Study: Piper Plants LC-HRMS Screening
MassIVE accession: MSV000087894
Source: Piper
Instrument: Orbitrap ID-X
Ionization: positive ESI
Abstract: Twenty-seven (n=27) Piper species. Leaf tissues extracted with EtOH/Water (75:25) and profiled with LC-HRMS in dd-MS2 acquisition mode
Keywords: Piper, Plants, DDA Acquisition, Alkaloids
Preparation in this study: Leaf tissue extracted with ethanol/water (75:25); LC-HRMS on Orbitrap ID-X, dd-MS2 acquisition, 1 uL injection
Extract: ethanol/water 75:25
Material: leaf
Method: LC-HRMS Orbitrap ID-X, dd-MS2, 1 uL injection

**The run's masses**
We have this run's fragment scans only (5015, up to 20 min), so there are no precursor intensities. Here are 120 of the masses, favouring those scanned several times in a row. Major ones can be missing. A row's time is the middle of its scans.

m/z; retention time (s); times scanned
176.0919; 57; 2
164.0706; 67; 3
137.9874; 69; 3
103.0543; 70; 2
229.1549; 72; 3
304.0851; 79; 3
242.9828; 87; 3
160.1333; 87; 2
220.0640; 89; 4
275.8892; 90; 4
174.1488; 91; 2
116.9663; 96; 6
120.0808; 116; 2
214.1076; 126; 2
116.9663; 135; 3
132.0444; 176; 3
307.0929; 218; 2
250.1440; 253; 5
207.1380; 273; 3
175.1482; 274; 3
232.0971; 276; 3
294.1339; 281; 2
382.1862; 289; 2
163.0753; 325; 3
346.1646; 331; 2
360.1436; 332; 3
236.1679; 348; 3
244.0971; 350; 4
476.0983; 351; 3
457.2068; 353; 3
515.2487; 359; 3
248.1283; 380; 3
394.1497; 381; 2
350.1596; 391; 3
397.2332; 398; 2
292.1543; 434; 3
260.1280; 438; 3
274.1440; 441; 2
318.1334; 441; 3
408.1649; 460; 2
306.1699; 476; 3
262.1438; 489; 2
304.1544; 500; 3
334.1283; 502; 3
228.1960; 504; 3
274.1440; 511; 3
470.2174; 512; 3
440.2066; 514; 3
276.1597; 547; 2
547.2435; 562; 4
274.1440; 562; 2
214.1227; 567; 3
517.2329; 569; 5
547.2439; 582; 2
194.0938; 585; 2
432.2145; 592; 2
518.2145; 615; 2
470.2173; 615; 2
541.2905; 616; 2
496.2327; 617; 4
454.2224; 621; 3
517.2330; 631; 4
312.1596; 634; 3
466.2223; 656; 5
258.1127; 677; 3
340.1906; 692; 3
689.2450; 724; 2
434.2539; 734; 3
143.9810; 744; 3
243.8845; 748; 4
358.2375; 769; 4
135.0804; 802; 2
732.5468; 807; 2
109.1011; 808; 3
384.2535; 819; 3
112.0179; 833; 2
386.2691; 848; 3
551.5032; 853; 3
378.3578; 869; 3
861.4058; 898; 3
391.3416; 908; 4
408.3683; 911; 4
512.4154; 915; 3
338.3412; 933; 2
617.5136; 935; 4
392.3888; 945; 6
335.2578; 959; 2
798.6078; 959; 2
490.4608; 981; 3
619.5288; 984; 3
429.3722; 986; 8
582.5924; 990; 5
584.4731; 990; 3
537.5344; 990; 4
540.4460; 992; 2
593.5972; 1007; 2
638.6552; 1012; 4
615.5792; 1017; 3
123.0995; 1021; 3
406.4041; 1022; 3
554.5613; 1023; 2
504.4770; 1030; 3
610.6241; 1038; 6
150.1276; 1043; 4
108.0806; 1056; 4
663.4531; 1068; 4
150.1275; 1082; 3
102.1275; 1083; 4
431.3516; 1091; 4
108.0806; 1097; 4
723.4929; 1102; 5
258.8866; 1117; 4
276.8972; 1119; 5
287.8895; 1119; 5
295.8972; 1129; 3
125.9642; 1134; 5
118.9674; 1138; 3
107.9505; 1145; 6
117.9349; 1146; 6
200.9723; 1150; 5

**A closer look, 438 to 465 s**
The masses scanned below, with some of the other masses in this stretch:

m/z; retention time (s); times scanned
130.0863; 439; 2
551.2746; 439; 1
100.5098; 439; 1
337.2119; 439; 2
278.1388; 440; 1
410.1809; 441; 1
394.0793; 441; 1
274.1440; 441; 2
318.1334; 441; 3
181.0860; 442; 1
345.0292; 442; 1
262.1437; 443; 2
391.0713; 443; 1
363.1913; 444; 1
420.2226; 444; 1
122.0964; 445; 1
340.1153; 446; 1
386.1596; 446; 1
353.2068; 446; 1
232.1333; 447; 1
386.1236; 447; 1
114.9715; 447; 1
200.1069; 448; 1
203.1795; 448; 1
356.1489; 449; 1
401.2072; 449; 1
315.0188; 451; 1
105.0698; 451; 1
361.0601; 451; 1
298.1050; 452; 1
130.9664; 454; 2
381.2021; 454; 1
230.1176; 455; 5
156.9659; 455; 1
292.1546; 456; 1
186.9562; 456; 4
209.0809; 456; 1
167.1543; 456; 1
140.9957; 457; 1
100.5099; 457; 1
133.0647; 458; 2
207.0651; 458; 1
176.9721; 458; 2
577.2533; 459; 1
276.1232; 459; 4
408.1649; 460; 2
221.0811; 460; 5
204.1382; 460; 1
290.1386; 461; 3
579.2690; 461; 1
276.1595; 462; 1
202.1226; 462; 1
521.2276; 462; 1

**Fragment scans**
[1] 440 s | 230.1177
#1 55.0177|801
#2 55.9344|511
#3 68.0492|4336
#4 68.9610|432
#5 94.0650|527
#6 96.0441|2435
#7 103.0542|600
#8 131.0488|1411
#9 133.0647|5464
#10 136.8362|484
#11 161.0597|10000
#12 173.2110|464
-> Likely formula C14H15NO2 ([M+H]+, ion C14H16NO2+). Likely class: Cinnamic acids and derivatives.
Ranked candidates for C14H15NO2 [M+H]+: COc1ccc(C=CC(=O)N2CC=CC2)cc1 (in silico), p=0.10; not listed, p=0.90
Peaks: 55.0177 = C3H3O+ (loss of C11H13NO); 68.0492 = C4H6N+ (loss of C10H10O2); 94.0650 = C6H8N+ (loss of C8H8O2); 96.0441 = C5H6NO+ (loss of C9H10O); 103.0542 = C8H7+ (loss of C6H9NO2); 131.0488 = C9H7O+ (loss of C5H9NO); 133.0647 = C9H9O+ (loss of C5H7NO); 161.0597 = C10H9O2+ (loss of C4H7N)

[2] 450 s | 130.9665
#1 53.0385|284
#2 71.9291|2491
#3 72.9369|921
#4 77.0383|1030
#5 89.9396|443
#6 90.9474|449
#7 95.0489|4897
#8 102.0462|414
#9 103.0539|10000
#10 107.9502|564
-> Reads as inorganic or metal-containing ion. A better scan would help confirm this.

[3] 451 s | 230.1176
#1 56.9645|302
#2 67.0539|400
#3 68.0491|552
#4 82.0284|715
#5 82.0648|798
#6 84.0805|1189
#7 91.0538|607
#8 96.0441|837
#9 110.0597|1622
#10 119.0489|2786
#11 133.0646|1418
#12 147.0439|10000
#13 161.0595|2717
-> Ion formula C14H16NO2+; adduct and structure open. Likely class: Cinnamic acids and derivatives.
Peaks: 67.0539 = C5H7+ (loss of C9H9NO2); 68.0491 = C4H6N+ (loss of C10H10O2); 82.0284 = C4H4NO+ (loss of C10H12O); 82.0648 = C5H8N+ (loss of C9H8O2); 84.0805 = C5H10N+ (loss of C9H6O2); 91.0538 = C7H7+ (loss of C7H9NO2); 96.0441 = C5H6NO+ (loss of C9H10O); 110.0597 = C6H8NO+ (loss of C8H8O); 119.0489 = C8H7O+ (loss of C6H9NO); 133.0646 = C9H9O+ (loss of C5H7NO); 147.0439 = C9H7O2+ (loss of C5H9N); 161.0595 = C10H9O2+ (loss of C4H7N)

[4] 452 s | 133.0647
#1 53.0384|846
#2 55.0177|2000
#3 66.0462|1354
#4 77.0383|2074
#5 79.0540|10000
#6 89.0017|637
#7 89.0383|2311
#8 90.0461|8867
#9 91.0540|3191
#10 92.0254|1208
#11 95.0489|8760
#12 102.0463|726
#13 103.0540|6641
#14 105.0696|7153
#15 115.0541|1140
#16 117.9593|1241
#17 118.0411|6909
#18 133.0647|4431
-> Ion formula C9H9O+; adduct and structure open. Likely class: Phenol ethers. May be an in-source fragment.
Peaks: 53.0384 = C4H5+ (loss of C5H4O); 55.0177 = C3H3O+ (loss of C6H6); 77.0383 = C6H5+ (loss of C3H4O); 79.0540 = C6H7+ (loss of C3H2O); 89.0383 = C7H5+ (loss of C2H4O); 90.0461 = C7H6+•; 91.0540 = C7H7+ (loss of C2H2O); 92.0254 = C6H4O+•; 95.0489 = C6H7O+ (loss of C3H2); 103.0540 = C8H7+ (loss of CH2O); 105.0696 = C8H9+ (loss of CO); 115.0541 = C9H7+ (loss of H2O); 118.0411 = C8H6O+•; 133.0647 = precursor

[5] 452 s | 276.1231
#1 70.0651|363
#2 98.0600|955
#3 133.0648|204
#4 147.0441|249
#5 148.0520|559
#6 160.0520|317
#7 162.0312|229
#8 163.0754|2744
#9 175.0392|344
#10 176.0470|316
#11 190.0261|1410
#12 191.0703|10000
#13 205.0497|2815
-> Ion formula C15H18NO4+; adduct and structure open.
Peaks: 98.0600 = C5H8NO+ (loss of C10H10O3); 163.0754 = C10H11O2+ (loss of C5H7NO2); 190.0261 = C10H6O4+•; 191.0703 = C11H11O3+ (loss of C4H7NO); 205.0497 = C11H9O4+ (loss of C4H9N)

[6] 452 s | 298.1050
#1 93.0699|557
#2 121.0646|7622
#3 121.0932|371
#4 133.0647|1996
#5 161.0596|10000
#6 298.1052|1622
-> Ion formula C15H17NNaO4+; adduct and structure open. This ion alone may not settle the call.
Peaks: 93.0699 = C7H9+; 121.0646 = C8H9O+ (loss of C7H8NNaO3); 133.0647 = C9H9O+ (loss of C6H8NNaO3); 161.0596 = C10H9O2+ (loss of C5H8NNaO2); 298.1052 = precursor

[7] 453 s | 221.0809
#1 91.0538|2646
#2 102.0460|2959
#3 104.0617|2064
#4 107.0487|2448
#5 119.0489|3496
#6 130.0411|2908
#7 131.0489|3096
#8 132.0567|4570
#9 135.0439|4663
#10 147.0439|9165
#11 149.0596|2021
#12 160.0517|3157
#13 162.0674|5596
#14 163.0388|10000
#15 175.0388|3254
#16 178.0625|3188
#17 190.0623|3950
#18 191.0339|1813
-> Ion formula C12H13O4+; adduct and structure open. Likely class: Cinnamic acids and derivatives. May be an in-source fragment.
Peaks: 91.0538 = C7H7+ (loss of C5H6O4); 102.0460 = C8H6+•; 104.0617 = C8H8+•; 107.0487 = C7H7O+ (loss of C5H6O3); 119.0489 = C8H7O+ (loss of C4H6O3); 130.0411 = C9H6O+•; 131.0489 = C9H7O+ (loss of C3H6O3); 132.0567 = C9H8O+•; 135.0439 = C8H7O2+ (loss of C4H6O2); 147.0439 = C9H7O2+ (loss of C3H6O2); 149.0596 = C9H9O2+ (loss of C3H4O2); 160.0517 = C10H8O2+•; 162.0674 = C10H10O2+•; 163.0388 = C9H7O3+ (loss of C3H6O); 175.0388 = C10H7O3+ (loss of C2H6O); 178.0625 = C10H10O3+•; 190.0623 = C11H10O3+•; 191.0339 = C10H7O4+ (loss of C2H6)

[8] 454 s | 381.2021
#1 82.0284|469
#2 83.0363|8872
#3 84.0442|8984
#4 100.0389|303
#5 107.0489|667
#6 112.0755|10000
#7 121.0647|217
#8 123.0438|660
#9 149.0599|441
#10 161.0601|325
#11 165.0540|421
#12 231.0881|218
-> Tentative composition C19H29N2O6+.
Peaks: 82.0284 = C4H4NO+; 84.0442 = C4H6NO+; 107.0489 = C7H7O+; 112.0755 = C6H10NO+; 123.0438 = C7H7O2+; 149.0599 = C9H9O2+; 165.0540 = C9H9O3+

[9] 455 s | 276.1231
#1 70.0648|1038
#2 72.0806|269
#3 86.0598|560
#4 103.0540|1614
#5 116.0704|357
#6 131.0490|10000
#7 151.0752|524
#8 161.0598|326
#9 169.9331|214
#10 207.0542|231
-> Likely formula C15H17NO4 ([M+H]+, ion C15H18NO4+).
Ranked candidates for C15H17NO4 [M+H]+: 4-(1,3-benzodioxol-5-yl)-1-morpholin-4-ylbut-3-en-1-one, O=C(CC=Cc1ccc2c(c1)OCO2)N1CCOCC1, p=0.09; O=C(N1CCOCC1)C1(c2ccc3c(c2)OCO3)CC1, p=0.07; not listed, p=0.84
Peaks: 70.0648 = C4H8N+; 86.0598 = C4H8NO+ (loss of C11H10O3); 103.0540 = C8H7+ (loss of C7H11NO4); 131.0490 = C9H7O+ (loss of C6H11NO3); 151.0752 = C9H11O2+ (loss of C6H7NO2)

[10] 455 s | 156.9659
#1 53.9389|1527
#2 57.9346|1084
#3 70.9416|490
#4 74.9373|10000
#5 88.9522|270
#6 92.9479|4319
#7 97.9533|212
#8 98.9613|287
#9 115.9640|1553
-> Reads as inorganic or metal-containing ion.

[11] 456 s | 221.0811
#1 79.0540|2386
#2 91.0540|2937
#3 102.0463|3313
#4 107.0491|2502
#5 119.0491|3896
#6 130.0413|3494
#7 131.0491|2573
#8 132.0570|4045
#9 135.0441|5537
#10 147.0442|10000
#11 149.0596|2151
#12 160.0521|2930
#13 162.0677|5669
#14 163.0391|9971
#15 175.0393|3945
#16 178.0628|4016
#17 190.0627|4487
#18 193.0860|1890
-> Ion formula C12H13O4+; adduct and structure open. Likely class: Cinnamic acids and derivatives. May be an in-source fragment.
Peaks: 79.0540 = C6H7+ (loss of C6H6O4); 91.0540 = C7H7+ (loss of C5H6O4); 102.0463 = C8H6+•; 107.0491 = C7H7O+ (loss of C5H6O3); 119.0491 = C8H7O+ (loss of C4H6O3); 130.0413 = C9H6O+•; 131.0491 = C9H7O+ (loss of C3H6O3); 132.0570 = C9H8O+•; 135.0441 = C8H7O2+ (loss of C4H6O2); 147.0442 = C9H7O2+ (loss of C3H6O2); 149.0596 = C9H9O2+ (loss of C3H4O2); 160.0521 = C10H8O2+•; 162.0677 = C10H10O2+•; 163.0391 = C9H7O3+ (loss of C3H6O); 175.0393 = C10H7O3+ (loss of C2H6O); 178.0628 = C10H10O3+•; 190.0627 = C11H10O3+•; 193.0860 = C11H13O3+ (loss of CO)

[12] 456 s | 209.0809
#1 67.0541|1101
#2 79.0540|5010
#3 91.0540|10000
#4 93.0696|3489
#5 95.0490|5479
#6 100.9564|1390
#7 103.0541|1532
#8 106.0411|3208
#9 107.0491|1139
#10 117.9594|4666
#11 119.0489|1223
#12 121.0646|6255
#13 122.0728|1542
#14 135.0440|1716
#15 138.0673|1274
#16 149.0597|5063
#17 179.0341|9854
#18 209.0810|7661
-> Ion formula C11H13O4+; adduct and structure open.
Peaks: 67.0541 = C5H7+ (loss of C6H6O4); 79.0540 = C6H7+ (loss of C5H6O4); 91.0540 = C7H7+ (loss of C4H6O4); 93.0696 = C7H9+ (loss of C4H4O4); 95.0490 = C6H7O+ (loss of C5H6O3); 103.0541 = C8H7+ (loss of C3H6O4); 106.0411 = C7H6O+•; 107.0491 = C7H7O+ (loss of C4H6O3); 119.0489 = C8H7O+ (loss of C3H6O3); 121.0646 = C8H9O+ (loss of C3H4O3); 122.0728 = C8H10O+•; 135.0440 = C8H7O2+ (loss of C3H6O2); 138.0673 = C8H10O2+•; 149.0597 = C9H9O2+ (loss of C2H4O2); 179.0341 = C9H7O4+ (loss of C2H6); 209.0810 = precursor

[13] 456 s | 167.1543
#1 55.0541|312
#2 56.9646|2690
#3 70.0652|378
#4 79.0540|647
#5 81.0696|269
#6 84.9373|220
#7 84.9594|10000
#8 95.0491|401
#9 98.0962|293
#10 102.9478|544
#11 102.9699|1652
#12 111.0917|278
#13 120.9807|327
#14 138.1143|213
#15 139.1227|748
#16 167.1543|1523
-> Tentative composition C10H19N2+. This spectrum alone may not be enough to confirm it. Some main peaks are unassigned, so the spectrum may be mixed.

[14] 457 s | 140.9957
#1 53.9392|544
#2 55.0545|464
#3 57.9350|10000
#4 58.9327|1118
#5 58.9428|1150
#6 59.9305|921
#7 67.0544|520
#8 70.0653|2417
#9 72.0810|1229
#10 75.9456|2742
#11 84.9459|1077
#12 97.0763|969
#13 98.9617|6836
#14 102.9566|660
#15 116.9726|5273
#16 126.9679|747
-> Reads as inorganic or metal-containing ion.

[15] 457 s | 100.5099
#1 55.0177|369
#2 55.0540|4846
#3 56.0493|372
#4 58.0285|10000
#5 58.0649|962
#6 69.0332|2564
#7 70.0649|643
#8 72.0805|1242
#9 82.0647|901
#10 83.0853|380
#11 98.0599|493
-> Unknown.

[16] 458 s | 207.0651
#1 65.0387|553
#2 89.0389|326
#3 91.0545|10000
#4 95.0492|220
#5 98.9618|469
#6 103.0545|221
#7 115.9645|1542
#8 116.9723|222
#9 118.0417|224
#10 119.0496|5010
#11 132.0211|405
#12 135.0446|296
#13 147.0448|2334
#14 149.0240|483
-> Ion formula C11H11O4+; adduct and structure open. Likely class: Cinnamic acids and derivatives. May be an in-source fragment.
Peaks: 65.0387 = C5H5+ (loss of C6H6O4); 91.0545 = C7H7+ (loss of C4H4O4); 119.0496 = C8H7O+ (loss of C3H4O3); 149.0240 = C8H5O3+ (loss of C3H6O)

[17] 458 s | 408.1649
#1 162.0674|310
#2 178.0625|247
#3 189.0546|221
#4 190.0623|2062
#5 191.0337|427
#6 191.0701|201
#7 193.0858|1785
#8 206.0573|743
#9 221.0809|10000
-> Tentative composition C20H26NO8+.
Peaks: 190.0623 = C11H10O3+•; 191.0337 = C10H7O4+; 193.0858 = C11H13O3+; 221.0809 = C12H13O4+ (loss of C8H13NO4)

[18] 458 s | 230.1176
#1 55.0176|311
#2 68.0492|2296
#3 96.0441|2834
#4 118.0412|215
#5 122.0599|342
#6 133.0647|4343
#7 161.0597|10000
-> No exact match. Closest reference: Piperlotine A, COc1ccc(C=CC(=O)N2CCCC2)cc1 ([M+H]+ 232.1332), shifted by -2.0157 (-H2). Likely C14H15NO2, observed as [M+H]+. Most simply two fewer hydrogens (one more ring or double bond), position undetermined. The formula is firmer than the structure.
Peaks: 55.0176 = C3H3O+ (loss of C11H13NO); 68.0492 = C4H6N+ (loss of C10H10O2); 96.0441 = C5H6NO+ (loss of C9H10O); 122.0599 = C7H8NO+ (loss of C7H8O); 133.0647 = C9H9O+ (loss of C5H7NO); 161.0597 = C10H9O2+ (loss of C4H7N)

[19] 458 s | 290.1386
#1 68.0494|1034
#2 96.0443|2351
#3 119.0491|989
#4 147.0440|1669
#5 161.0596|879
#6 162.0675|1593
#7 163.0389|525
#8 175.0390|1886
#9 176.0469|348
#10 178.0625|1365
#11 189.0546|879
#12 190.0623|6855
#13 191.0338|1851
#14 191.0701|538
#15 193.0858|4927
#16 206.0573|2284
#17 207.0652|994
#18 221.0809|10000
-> Likely formula C16H19NO4 ([M+H]+, ion C16H20NO4+). Likely class: Cinnamic acids and derivatives.
Peaks: 68.0494 = C4H6N+; 96.0443 = C5H6NO+ (loss of C11H14O3); 119.0491 = C8H7O+ (loss of C8H13NO3); 147.0440 = C9H7O2+ (loss of C7H13NO2); 161.0596 = C10H9O2+ (loss of C6H11NO2); 162.0675 = C10H10O2+•; 163.0389 = C9H7O3+ (loss of C7H13NO); 175.0390 = C10H7O3+ (loss of C6H13NO); 178.0625 = C10H10O3+•; 189.0546 = C11H9O3+ (loss of C5H11NO); 190.0623 = C11H10O3+•; 191.0338 = C10H7O4+ (loss of C6H13N); 191.0701 = C11H11O3+ (loss of C5H9NO); 193.0858 = C11H13O3+ (loss of C5H7NO); 206.0573 = C11H10O4+•; 207.0652 = C11H11O4+ (loss of C5H9N); 221.0809 = C12H13O4+ (loss of C4H7N)

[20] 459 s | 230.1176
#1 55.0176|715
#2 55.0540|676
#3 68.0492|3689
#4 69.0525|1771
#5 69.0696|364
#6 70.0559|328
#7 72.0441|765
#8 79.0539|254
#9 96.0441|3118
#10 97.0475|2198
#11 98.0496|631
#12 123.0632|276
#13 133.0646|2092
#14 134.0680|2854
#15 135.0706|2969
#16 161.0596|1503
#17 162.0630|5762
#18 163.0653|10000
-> Ion formula C14H16NO2+; adduct and structure open. A better scan would help confirm this. Some main peaks are unassigned, so the spectrum may be mixed.

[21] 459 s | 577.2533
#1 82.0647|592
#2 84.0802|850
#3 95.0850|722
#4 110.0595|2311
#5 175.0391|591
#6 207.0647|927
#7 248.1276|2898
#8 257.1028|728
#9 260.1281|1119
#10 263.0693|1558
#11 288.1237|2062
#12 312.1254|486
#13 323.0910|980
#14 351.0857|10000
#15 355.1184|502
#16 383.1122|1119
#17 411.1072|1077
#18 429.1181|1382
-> Low-mass fragments fit 110.0595 C6H8NO+, 95.0850 C7H11+, 84.0802 C5H10N+, 82.0647 C5H8N+.

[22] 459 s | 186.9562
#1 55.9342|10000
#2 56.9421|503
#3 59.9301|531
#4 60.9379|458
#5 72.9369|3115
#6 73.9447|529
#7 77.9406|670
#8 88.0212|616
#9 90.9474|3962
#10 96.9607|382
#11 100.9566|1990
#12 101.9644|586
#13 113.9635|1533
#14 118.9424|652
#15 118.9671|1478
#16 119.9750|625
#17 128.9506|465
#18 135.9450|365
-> Reads as inorganic or metal-containing ion.

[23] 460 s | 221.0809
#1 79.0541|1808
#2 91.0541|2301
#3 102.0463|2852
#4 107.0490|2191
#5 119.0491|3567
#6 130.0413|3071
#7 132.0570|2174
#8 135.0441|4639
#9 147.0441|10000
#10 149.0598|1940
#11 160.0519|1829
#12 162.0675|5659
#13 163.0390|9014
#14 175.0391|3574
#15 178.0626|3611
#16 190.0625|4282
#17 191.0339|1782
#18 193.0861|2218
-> Ion formula C12H13O4+; adduct and structure open. Likely class: Cinnamic acids and derivatives.
Peaks: 79.0541 = C6H7+ (loss of C6H6O4); 91.0541 = C7H7+ (loss of C5H6O4); 102.0463 = C8H6+•; 107.0490 = C7H7O+ (loss of C5H6O3); 119.0491 = C8H7O+ (loss of C4H6O3); 130.0413 = C9H6O+•; 132.0570 = C9H8O+•; 135.0441 = C8H7O2+ (loss of C4H6O2); 147.0441 = C9H7O2+ (loss of C3H6O2); 149.0598 = C9H9O2+ (loss of C3H4O2); 160.0519 = C10H8O2+•; 162.0675 = C10H10O2+•; 163.0390 = C9H7O3+ (loss of C3H6O); 175.0391 = C10H7O3+ (loss of C2H6O); 178.0626 = C10H10O3+•; 190.0625 = C11H10O3+•; 191.0339 = C10H7O4+ (loss of C2H6); 193.0861 = C11H13O3+ (loss of CO)

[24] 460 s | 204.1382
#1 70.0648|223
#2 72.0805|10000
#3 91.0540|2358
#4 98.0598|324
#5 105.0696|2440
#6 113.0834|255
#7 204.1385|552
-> Ion formula C13H18NO+; adduct and structure open.
Ranked candidates for C13H17NO [M+H]+: 3-phenyl-1-(pyrrolidin-1-yl)propan-1-one, O=C(CCc1ccccc1)N1CCCC1, p=0.46; not listed, p=0.54
Peaks: 72.0805 = C4H10N+ (loss of C9H8O); 91.0540 = C7H7+ (loss of C6H11NO); 105.0696 = C8H9+ (loss of C5H9NO); 204.1385 = precursor

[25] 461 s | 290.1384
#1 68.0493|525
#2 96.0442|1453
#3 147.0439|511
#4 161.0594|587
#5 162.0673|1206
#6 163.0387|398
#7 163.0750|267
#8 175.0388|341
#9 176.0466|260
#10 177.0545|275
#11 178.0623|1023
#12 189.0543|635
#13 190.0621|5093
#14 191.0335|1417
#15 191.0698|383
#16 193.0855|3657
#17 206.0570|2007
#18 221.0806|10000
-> Likely formula C16H19NO4 ([M+H]+, ion C16H20NO4+). Likely class: Cinnamic acids and derivatives.
Peaks: 68.0493 = C4H6N+; 96.0442 = C5H6NO+ (loss of C11H14O3); 147.0439 = C9H7O2+ (loss of C7H13NO2); 161.0594 = C10H9O2+ (loss of C6H11NO2); 162.0673 = C10H10O2+•; 178.0623 = C10H10O3+•; 189.0543 = C11H9O3+ (loss of C5H11NO); 190.0621 = C11H10O3+•; 191.0335 = C10H7O4+ (loss of C6H13N); 193.0855 = C11H13O3+ (loss of C5H7NO); 206.0570 = C11H10O4+•; 221.0806 = C12H13O4+ (loss of C4H7N)

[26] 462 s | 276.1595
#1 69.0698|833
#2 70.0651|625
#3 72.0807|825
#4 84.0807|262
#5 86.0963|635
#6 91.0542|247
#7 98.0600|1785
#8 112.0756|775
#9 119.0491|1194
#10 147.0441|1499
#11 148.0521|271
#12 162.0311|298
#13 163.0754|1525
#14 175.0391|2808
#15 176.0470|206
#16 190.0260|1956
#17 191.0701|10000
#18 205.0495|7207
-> Likely formula C16H21NO3 ([M+H]+, ion C16H22NO3+). Likely class: Cinnamic acids and derivatives.
Peaks: 69.0698 = C5H9+; 70.0651 = C4H8N+; 72.0807 = C4H10N+; 86.0963 = C5H12N+ (loss of C11H10O3); 98.0600 = C5H8NO+ (loss of C11H14O2); 112.0756 = C6H10NO+ (loss of C10H12O2); 119.0491 = C8H7O+ (loss of C8H15NO2); 147.0441 = C9H7O2+ (loss of C7H15NO); 163.0754 = C10H11O2+ (loss of C6H11NO); 175.0391 = C10H7O3+ (loss of C6H15N); 191.0701 = C11H11O3+ (loss of C5H11N)

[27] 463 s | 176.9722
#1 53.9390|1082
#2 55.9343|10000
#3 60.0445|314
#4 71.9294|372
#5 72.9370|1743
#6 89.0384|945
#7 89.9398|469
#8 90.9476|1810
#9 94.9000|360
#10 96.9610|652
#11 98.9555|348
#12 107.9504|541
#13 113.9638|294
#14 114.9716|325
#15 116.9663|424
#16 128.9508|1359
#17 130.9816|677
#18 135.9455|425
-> Reads as inorganic or metal-containing ion.

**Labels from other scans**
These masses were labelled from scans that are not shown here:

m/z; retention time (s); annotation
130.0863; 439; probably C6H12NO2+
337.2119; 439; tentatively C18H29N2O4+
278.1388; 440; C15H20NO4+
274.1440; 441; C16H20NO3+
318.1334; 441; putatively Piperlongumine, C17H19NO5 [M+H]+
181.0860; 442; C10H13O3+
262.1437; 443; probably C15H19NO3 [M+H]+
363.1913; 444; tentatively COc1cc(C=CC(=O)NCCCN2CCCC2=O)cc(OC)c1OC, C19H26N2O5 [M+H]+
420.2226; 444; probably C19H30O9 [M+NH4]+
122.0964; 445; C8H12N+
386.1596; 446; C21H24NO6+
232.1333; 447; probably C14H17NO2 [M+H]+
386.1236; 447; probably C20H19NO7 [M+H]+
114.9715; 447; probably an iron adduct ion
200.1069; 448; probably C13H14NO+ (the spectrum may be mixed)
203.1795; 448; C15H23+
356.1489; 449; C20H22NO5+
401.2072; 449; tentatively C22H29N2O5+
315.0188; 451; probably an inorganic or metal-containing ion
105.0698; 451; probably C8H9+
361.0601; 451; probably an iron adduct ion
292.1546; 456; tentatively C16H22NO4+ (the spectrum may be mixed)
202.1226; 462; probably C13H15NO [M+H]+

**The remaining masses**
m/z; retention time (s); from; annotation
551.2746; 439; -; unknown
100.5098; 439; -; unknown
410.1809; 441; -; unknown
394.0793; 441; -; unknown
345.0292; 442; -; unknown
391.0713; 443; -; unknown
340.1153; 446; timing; probably [M+Na]+ of the molecule that gives 318.1334 (putatively Piperlongumine)
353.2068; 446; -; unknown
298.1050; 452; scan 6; probably C15H17NNaO4+
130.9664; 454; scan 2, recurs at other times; probably an inorganic or metal-containing ion (perhaps background, or a peak's tail)
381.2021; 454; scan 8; tentatively C19H29N2O6+
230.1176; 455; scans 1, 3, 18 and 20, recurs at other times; probably C14H15NO2 [M+H]+ (perhaps background, or a peak's tail)
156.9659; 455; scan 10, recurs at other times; probably an inorganic or metal-containing ion (perhaps background, or a peak's tail)
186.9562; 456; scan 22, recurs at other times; probably an inorganic or metal-containing ion (perhaps background, or a peak's tail)
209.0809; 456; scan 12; C11H13O4+
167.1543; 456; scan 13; tentatively C10H19N2+ (the spectrum may be mixed)
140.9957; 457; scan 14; probably an inorganic or metal-containing ion
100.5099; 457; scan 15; unknown
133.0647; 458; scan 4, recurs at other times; C9H9O+ (perhaps background, or a peak's tail)
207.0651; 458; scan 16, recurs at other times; C11H11O4+ (perhaps background, or a peak's tail)
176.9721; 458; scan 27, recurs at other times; probably an inorganic or metal-containing ion (perhaps background, or a peak's tail)
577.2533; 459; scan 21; unknown
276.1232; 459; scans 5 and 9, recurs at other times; probably C15H17NO4 [M+H]+ (perhaps background, or a peak's tail)
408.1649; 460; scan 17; tentatively C20H26NO8+
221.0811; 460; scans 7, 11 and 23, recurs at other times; C12H13O4+ (perhaps background, or a peak's tail)
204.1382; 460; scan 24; C13H18NO+
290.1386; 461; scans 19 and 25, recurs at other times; probably C16H19NO4 [M+H]+ (perhaps background, or a peak's tail)
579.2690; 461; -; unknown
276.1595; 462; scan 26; probably C16H21NO3 [M+H]+
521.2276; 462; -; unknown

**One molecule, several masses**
- At 441 s, 2 masses probably come from one molecule, putatively Piperlongumine (C17H19NO5): 318.1334 [M+H]+ and 340.1153 [M+Na]+.